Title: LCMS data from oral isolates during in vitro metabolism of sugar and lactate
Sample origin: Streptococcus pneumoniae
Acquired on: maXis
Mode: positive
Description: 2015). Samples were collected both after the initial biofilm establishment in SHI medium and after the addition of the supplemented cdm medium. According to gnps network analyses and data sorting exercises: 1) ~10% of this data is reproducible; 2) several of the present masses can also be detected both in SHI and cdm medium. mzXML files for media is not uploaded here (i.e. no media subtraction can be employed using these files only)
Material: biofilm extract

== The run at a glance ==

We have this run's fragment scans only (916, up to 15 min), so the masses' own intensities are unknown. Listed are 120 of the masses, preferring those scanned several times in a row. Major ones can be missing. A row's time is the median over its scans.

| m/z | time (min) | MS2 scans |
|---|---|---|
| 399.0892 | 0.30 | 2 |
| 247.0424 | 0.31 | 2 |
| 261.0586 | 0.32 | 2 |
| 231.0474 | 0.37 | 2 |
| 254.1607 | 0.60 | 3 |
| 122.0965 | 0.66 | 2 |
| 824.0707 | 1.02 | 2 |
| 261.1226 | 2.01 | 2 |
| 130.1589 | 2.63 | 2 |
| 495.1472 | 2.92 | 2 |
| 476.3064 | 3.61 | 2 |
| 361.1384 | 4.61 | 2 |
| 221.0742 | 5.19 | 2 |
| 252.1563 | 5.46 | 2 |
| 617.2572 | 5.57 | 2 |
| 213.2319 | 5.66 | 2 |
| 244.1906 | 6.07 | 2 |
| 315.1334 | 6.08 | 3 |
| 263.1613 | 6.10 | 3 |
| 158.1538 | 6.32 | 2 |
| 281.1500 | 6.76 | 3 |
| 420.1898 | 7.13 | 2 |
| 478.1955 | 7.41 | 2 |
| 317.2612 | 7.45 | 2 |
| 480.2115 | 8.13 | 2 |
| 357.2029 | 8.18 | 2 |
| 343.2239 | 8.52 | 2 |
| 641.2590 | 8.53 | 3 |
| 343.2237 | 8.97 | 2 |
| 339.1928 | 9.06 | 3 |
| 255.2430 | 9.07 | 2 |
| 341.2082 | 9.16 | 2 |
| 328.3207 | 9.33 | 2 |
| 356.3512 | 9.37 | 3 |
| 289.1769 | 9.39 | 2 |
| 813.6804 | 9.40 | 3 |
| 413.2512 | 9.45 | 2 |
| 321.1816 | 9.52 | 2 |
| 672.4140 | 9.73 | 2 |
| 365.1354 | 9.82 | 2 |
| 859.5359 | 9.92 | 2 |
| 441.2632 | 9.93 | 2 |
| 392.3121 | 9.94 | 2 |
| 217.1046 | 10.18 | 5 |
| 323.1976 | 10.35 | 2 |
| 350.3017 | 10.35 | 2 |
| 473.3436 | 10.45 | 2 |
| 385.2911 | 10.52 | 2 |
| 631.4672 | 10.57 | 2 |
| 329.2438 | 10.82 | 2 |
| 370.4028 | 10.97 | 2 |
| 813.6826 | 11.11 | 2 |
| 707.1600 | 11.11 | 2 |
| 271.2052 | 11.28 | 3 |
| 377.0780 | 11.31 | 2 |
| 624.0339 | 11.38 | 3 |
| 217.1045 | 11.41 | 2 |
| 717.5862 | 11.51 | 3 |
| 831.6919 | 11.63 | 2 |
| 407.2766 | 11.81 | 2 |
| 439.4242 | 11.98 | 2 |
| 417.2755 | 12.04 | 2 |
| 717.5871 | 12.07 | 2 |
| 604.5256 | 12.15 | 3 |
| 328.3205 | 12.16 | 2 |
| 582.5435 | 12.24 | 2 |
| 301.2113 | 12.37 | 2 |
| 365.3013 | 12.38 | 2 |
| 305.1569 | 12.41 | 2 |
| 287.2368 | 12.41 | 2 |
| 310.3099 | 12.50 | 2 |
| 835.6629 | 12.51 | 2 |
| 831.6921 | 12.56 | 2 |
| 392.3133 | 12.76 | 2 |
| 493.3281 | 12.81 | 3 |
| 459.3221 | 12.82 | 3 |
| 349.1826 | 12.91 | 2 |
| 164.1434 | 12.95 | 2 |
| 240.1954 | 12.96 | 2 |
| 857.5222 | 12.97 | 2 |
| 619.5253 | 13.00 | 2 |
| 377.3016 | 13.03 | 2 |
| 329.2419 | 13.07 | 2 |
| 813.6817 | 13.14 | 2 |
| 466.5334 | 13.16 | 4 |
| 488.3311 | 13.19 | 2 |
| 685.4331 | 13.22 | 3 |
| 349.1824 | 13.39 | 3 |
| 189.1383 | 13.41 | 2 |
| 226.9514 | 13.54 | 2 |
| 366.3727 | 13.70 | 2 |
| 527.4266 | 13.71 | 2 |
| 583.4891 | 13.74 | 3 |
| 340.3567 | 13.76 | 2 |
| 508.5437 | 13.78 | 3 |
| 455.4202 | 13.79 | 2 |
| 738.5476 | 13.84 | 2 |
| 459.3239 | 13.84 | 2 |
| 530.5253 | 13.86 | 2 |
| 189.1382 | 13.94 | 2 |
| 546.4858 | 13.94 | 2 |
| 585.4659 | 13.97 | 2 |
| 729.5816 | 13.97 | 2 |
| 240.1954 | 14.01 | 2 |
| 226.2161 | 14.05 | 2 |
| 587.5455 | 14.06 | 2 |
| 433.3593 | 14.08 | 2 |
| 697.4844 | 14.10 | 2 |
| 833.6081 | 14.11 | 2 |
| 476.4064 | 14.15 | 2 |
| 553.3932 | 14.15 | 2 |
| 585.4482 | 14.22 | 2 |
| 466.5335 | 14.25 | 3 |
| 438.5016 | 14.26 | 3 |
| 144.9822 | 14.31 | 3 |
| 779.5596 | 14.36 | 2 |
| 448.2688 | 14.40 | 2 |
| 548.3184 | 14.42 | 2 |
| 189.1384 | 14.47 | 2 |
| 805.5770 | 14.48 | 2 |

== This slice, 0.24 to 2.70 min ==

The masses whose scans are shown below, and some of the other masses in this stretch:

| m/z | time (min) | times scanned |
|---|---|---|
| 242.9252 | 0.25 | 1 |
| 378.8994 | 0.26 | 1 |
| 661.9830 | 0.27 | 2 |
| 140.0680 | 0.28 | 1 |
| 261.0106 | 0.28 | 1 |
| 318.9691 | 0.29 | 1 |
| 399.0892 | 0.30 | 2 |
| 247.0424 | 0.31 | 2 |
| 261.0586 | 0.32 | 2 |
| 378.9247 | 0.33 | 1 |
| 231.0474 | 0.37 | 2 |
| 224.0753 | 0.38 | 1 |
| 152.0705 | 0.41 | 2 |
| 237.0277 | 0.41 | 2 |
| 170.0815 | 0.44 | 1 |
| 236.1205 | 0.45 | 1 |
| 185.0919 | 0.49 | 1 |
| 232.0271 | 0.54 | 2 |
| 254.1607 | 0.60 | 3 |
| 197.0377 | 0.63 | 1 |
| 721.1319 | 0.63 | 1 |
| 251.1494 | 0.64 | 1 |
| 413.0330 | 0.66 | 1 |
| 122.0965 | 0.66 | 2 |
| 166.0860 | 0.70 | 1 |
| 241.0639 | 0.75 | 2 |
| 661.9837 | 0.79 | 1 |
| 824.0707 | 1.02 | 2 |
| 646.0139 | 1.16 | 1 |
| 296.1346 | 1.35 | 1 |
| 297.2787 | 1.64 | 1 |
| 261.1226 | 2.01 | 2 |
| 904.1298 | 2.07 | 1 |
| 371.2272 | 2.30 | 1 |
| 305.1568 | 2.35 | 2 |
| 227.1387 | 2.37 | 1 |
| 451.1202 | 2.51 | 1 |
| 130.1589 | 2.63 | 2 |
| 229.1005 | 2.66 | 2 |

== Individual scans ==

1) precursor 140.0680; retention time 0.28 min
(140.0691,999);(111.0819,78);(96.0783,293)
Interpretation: Ion formula probably C5H11NNaO2+. This ion alone may not settle the call. Estimated probability 0.79.
Peak formulas, by exact mass:
- m/z 140.0691 C5H11NNaO2+ precursor
- m/z 96.0783 C4H11NNa+

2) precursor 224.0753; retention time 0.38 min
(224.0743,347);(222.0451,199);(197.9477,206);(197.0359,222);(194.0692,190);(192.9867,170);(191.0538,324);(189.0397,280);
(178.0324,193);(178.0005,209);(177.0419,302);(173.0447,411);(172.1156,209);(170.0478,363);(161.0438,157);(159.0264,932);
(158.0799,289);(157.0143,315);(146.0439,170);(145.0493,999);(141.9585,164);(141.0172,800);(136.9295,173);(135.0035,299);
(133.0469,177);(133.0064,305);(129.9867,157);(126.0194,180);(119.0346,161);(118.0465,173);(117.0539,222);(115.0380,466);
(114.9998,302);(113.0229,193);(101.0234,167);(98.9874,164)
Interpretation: Neutral losses: C2H6O to 178.0324. Low-mass fragments fit 117.0539 C5H9O3+.

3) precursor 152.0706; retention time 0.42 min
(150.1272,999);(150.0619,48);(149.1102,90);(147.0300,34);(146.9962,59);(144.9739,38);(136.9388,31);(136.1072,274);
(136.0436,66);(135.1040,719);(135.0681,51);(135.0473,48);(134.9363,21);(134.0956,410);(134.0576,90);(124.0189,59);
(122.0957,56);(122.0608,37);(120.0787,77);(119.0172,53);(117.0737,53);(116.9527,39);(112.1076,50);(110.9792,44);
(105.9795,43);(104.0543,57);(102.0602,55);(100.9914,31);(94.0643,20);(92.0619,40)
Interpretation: Ion formula probably C8H10NO2+. This ion alone may not settle the call. Much of the strong signal is not assigned to this ion.

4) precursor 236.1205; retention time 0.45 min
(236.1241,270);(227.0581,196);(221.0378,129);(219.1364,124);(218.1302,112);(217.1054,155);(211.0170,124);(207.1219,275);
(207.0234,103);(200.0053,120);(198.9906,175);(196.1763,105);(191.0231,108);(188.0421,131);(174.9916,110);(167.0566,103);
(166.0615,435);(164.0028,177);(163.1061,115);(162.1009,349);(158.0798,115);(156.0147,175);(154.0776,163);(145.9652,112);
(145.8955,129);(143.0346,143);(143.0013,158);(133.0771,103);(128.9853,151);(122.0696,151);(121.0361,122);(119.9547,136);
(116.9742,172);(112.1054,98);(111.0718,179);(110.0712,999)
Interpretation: Ion formula probably C11H15N4O2+. The selected precursor is its M+1 isotope peak.

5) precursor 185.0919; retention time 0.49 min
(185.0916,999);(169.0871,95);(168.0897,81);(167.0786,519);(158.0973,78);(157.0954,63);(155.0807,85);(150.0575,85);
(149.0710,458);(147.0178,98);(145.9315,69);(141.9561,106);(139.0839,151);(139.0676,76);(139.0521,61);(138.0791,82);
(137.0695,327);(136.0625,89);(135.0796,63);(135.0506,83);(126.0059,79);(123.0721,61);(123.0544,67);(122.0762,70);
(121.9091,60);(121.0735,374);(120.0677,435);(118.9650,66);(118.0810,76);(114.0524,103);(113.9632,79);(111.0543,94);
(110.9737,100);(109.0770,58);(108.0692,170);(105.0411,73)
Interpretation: C8H13N2O3+; most likely C8H12N2O3 as [M+H]+. No structure assigned. Estimated probability 0.80.
Peak formulas, by exact mass:
- m/z 185.0916 C8H13N2O3+ precursor
- m/z 157.0954 C7H13N2O2+
- m/z 155.0807 C7H11N2O2+
- m/z 149.0710 C8H9N2O+
- m/z 137.0695 C7H9N2O+
- m/z 123.0544 C6H7N2O+
- m/z 111.0543 C5H7N2O+
- m/z 109.0770 C6H9N2+

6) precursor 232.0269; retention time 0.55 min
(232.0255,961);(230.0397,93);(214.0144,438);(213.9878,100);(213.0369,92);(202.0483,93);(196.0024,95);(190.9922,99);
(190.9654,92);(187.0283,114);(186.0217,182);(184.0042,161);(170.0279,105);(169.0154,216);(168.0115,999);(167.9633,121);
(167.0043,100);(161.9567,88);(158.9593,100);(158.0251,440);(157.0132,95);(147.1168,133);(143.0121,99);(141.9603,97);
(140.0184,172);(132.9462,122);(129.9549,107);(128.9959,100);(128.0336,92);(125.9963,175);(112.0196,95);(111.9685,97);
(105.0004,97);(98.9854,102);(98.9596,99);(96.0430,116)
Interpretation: Neutral losses: H2O to 214.0144, CH2O2 to 186.0217, CH2O2 + H2O to 168.0115, C2H2O3 to 158.0251. Ranked ion formulas (unconfirmed): C8H10NO5S+ 0.48.

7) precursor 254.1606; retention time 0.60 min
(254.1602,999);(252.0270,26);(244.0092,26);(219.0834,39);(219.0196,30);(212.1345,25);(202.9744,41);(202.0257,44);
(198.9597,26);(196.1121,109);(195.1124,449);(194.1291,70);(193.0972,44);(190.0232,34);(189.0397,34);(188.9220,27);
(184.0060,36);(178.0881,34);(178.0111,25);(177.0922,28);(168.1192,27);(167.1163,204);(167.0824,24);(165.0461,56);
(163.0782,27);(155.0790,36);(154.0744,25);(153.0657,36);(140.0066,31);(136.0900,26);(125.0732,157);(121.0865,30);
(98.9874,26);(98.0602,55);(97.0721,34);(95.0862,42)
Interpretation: Tentatively Verpacamide A, NC(N)=NCCCC1NC(=O)C2CCCN2C1=O or a related isomer (C11H19N5O2, [M+H]+). Estimated probability 0.61. Class: Carboxylic acids and derivatives. This scan alone may not settle the call.
Peak formulas, by exact mass:
- m/z 254.1602 C11H20N5O2+ precursor
- m/z 195.1124 C10H15N2O2+
- m/z 194.1291 C10H16N3O+
- m/z 193.0972 C10H13N2O2+
- m/z 167.0824 C8H11N2O2+
- m/z 153.0657 C7H9N2O2+
- m/z 98.0602 C5H8NO+
- m/z 95.0862 C7H11+

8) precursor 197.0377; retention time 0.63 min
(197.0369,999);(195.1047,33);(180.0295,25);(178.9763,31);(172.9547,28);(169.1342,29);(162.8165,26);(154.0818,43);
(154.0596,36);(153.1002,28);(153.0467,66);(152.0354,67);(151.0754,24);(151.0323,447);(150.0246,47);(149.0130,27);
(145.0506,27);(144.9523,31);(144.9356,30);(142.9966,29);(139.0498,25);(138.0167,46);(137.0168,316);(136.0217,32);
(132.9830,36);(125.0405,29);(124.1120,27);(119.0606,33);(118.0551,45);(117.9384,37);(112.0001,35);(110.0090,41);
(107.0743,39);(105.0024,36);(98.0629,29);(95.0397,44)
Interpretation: Neutral losses: CO2 to 153.0467, CH2O2 to 151.0323, C2H4O2 to 137.0168. Ranked ion formulas (unconfirmed): C8H9N2O2S+ 0.53; C10H10ClO2+ 0.20. The first would be C8H8N2O2S as [M+H]+. Under C8H9N2O2S+: assigned ions: 153.0467 C7H9N2S+, 151.0323 C7H7N2S+, 139.0498 C6H7N2O2+, 137.0168 C6H5N2S+, 136.0217 C7H6NS+, 125.0405 C7H9S+, 119.0606 C7H7N2+.

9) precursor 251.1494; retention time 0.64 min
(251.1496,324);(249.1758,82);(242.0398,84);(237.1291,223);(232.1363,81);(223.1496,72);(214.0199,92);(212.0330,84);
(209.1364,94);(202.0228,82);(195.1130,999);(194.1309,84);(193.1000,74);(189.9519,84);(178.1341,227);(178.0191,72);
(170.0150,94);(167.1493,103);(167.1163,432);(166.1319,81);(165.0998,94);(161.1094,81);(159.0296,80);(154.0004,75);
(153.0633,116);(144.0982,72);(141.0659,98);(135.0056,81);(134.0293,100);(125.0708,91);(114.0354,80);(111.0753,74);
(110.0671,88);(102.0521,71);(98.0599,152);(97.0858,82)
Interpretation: C12H19N4O2+; most likely C12H18N4O2 as [M+H]+. No structure assigned. Estimated probability 0.77. Class: Carboxylic acids and derivatives. This scan alone may not settle the call.
Peak formulas, by exact mass:
- m/z 251.1496 C12H19N4O2+ precursor
- m/z 195.1130 C10H15N2O2+
- m/z 178.1341 C10H16N3+
- m/z 167.1163 C9H15N2O+
- m/z 166.1319 C9H16N3+
- m/z 141.0659 C6H9N2O2+
- m/z 125.0708 C6H9N2O+
- m/z 98.0599 C5H8NO+
Structure candidates for C12H18N4O2 [M+H]+, most likely first:
- Cyclo(histidyl-leucyl), CC(C)CC1NC(=O)C(Cc2cnc[nH]2)NC1=O 30%
- something else 70%

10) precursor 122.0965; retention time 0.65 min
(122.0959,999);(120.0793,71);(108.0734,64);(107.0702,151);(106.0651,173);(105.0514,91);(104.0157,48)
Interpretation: Composition C8H12N+; not identified further. This scan alone may not settle the call.

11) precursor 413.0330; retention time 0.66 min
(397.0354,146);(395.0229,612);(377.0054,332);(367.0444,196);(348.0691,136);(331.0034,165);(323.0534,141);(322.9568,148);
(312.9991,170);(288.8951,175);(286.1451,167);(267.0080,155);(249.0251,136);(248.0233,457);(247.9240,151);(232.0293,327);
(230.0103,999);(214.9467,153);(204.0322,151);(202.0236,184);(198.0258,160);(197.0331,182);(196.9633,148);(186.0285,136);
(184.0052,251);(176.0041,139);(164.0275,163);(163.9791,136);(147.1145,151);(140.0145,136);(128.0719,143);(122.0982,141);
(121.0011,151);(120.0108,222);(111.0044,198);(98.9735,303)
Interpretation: Neutral losses: H2O to 395.0229. Low-mass fragments fit 128.0719 C6H10NO2+. Ranked ion formulas (unconfirmed): C15H14ClN4O6S+ 0.08.

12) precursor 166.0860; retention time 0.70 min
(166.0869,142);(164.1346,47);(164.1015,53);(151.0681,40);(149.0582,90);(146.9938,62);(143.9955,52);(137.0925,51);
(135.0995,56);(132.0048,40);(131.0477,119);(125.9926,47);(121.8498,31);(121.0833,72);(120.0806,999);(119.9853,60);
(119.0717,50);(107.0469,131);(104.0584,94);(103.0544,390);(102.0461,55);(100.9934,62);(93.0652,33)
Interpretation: C9H12NO2+; most likely C9H11NO2 as [M+H]+. No structure assigned. This scan alone may not settle the call. Estimated probability 0.83.
Peak formulas, by exact mass:
- m/z 166.0869 C9H12NO2+ precursor
- m/z 149.0582 C9H9O2+
- m/z 131.0477 C9H7O+
- m/z 120.0806 C8H10N+
- m/z 103.0544 C8H7+

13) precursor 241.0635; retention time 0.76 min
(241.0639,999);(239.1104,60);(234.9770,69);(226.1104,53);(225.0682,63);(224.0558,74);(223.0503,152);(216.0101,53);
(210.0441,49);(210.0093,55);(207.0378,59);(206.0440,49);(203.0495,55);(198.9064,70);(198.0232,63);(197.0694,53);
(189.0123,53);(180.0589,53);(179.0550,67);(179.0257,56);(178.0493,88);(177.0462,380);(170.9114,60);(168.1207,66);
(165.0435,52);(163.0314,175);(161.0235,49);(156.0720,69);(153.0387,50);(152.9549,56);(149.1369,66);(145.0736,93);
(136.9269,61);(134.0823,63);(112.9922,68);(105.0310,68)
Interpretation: Neutral losses: H2O to 223.0503, CH2O2 + H2O to 177.0462.

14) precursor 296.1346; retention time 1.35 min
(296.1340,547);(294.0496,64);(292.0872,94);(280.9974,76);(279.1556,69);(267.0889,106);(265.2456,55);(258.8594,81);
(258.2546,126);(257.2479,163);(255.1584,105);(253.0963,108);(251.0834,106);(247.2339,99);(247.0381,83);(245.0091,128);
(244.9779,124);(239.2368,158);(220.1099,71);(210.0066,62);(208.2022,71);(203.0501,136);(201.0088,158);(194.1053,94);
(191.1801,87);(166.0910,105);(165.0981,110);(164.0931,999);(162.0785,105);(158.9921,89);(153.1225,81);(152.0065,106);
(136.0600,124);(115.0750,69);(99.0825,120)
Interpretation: Ion formula probably C12H18N5O4+. This scan alone may not settle the call.

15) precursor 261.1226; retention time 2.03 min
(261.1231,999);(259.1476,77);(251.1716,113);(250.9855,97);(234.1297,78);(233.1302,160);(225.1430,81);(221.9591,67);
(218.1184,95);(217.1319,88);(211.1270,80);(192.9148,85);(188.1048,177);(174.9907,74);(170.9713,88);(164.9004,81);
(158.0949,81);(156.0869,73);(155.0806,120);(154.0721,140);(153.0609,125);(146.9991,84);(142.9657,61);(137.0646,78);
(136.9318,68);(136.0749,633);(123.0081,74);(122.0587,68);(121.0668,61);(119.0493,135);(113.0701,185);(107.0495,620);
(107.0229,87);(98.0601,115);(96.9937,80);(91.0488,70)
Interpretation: Tentatively cyclo(tyrosyl-prolyl), O=C1NC(Cc2ccc(O)cc2)C(=O)N2CCCC12 or a related isomer (C14H16N2O3, [M+H]+). Estimated probability 0.58. Class: Carboxylic acids and derivatives.
Peak formulas, by exact mass:
- m/z 261.1231 C14H17N2O3+ precursor
- m/z 233.1302 C13H17N2O2+
- m/z 218.1184 C13H16NO2+
- m/z 217.1319 C13H17N2O+
- m/z 188.1048 C12H14NO+
- m/z 158.0949 C11H12N+
- m/z 155.0806 C7H11N2O2+
- m/z 136.0749 C8H10NO+
- m/z 122.0587 C7H8NO+
- m/z 119.0493 C8H7O+
- m/z 113.0701 C5H9N2O+
- m/z 107.0495 C7H7O+
- m/z 107.0229 C5H3N2O+
- m/z 98.0601 C5H8NO+
- m/z 96.9937 C4HO3+
- m/z 91.0488 C2H7N2O2+

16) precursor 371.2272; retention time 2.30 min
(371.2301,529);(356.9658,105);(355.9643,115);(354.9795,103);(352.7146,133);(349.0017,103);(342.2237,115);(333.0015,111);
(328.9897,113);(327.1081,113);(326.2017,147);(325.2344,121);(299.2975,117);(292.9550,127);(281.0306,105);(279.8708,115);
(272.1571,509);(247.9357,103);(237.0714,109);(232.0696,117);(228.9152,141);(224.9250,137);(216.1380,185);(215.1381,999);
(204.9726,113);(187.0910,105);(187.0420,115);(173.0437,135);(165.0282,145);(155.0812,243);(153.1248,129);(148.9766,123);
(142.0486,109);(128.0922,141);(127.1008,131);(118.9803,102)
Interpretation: Ion formula probably C17H31N4O5+. This scan alone may not settle the call.

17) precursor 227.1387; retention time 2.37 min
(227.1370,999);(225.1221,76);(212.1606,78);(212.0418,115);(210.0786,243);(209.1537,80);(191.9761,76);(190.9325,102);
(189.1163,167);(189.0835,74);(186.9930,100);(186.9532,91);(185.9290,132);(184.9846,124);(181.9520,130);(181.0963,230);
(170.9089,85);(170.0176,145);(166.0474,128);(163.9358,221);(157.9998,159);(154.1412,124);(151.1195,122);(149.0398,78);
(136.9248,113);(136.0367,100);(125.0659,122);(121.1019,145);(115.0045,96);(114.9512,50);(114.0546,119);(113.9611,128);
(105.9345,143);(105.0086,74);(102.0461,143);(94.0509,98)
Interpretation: Ion formula probably C11H19N2O3+. This scan alone may not settle the call. Much of the strong signal is not assigned to this ion.

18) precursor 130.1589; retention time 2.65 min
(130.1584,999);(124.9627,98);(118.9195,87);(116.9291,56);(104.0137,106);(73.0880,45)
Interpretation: Ion formula probably C8H20N+.

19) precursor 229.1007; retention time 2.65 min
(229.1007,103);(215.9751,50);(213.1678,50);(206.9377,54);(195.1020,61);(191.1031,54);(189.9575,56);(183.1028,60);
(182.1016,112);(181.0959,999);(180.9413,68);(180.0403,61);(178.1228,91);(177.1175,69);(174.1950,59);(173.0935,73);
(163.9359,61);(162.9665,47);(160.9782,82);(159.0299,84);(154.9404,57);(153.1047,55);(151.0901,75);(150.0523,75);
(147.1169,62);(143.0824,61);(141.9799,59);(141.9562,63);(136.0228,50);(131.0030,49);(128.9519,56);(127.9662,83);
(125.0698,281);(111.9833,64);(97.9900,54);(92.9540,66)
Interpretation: C10H17N2O2S+; most likely C10H16N2O2S as [M+H]+. No structure assigned. This scan alone may not settle the call. Estimated probability 0.92.
Peak formulas, by exact mass:
- m/z 229.1007 C10H17N2O2S+ precursor
- m/z 181.0959 C9H13N2O2+
- m/z 143.0824 C6H11N2O2+
- m/z 136.0228 C7H6NS+
- m/z 125.0698 C6H9N2O+
- m/z 111.9833 C4H2NOS+
Structure candidates for C10H16N2O2S [M+H]+, most likely first:
- cyclo(methionylpropyl), CSCCC1NC(=O)C2CCCN2C1=O 31%
- something else 69%

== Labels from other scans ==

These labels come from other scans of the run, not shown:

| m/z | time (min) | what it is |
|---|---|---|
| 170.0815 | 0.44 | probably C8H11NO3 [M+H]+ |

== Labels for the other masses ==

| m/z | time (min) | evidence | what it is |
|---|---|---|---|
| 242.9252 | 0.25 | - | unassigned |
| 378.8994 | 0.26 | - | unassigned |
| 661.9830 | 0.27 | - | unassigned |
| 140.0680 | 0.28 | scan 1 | tentatively C5H11NNaO2+ |
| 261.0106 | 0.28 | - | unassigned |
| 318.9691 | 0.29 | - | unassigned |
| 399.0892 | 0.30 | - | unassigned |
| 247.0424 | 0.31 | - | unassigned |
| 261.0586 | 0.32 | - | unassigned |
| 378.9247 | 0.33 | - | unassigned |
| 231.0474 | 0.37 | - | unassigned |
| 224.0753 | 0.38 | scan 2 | unassigned |
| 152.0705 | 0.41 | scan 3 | tentatively C8H10NO2+ (the spectrum may be mixed) |
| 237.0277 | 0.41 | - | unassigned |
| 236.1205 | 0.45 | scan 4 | perhaps an isotope peak of C11H15N4O2+ |
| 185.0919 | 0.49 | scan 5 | probably C8H12N2O3 [M+H]+ |
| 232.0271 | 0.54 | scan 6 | unassigned |
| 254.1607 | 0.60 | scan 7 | tentatively Verpacamide A or an isomer, C11H19N5O2 [M+H]+ |
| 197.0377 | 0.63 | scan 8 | unassigned |
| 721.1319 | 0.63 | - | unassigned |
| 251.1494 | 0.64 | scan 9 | probably C12H18N4O2 [M+H]+ |
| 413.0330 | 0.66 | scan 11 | unassigned |
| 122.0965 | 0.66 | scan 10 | probably C8H12N+ |
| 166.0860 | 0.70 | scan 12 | probably C9H11NO2 [M+H]+ |
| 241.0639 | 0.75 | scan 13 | unassigned |
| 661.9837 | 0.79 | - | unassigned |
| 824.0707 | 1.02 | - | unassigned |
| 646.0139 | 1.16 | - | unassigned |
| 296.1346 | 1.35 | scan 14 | tentatively C12H18N5O4+ |
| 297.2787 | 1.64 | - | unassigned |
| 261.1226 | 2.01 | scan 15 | tentatively cyclo(tyrosyl-prolyl) or an isomer, C14H16N2O3 [M+H]+ |
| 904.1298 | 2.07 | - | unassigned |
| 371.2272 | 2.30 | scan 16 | tentatively C17H31N4O5+ |
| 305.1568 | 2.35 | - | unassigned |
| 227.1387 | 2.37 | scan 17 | tentatively C11H19N2O3+ (the spectrum may be mixed) |
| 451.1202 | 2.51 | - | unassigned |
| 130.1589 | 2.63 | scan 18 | tentatively C8H20N+ |
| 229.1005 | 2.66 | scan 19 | probably C10H16N2O2S [M+H]+ |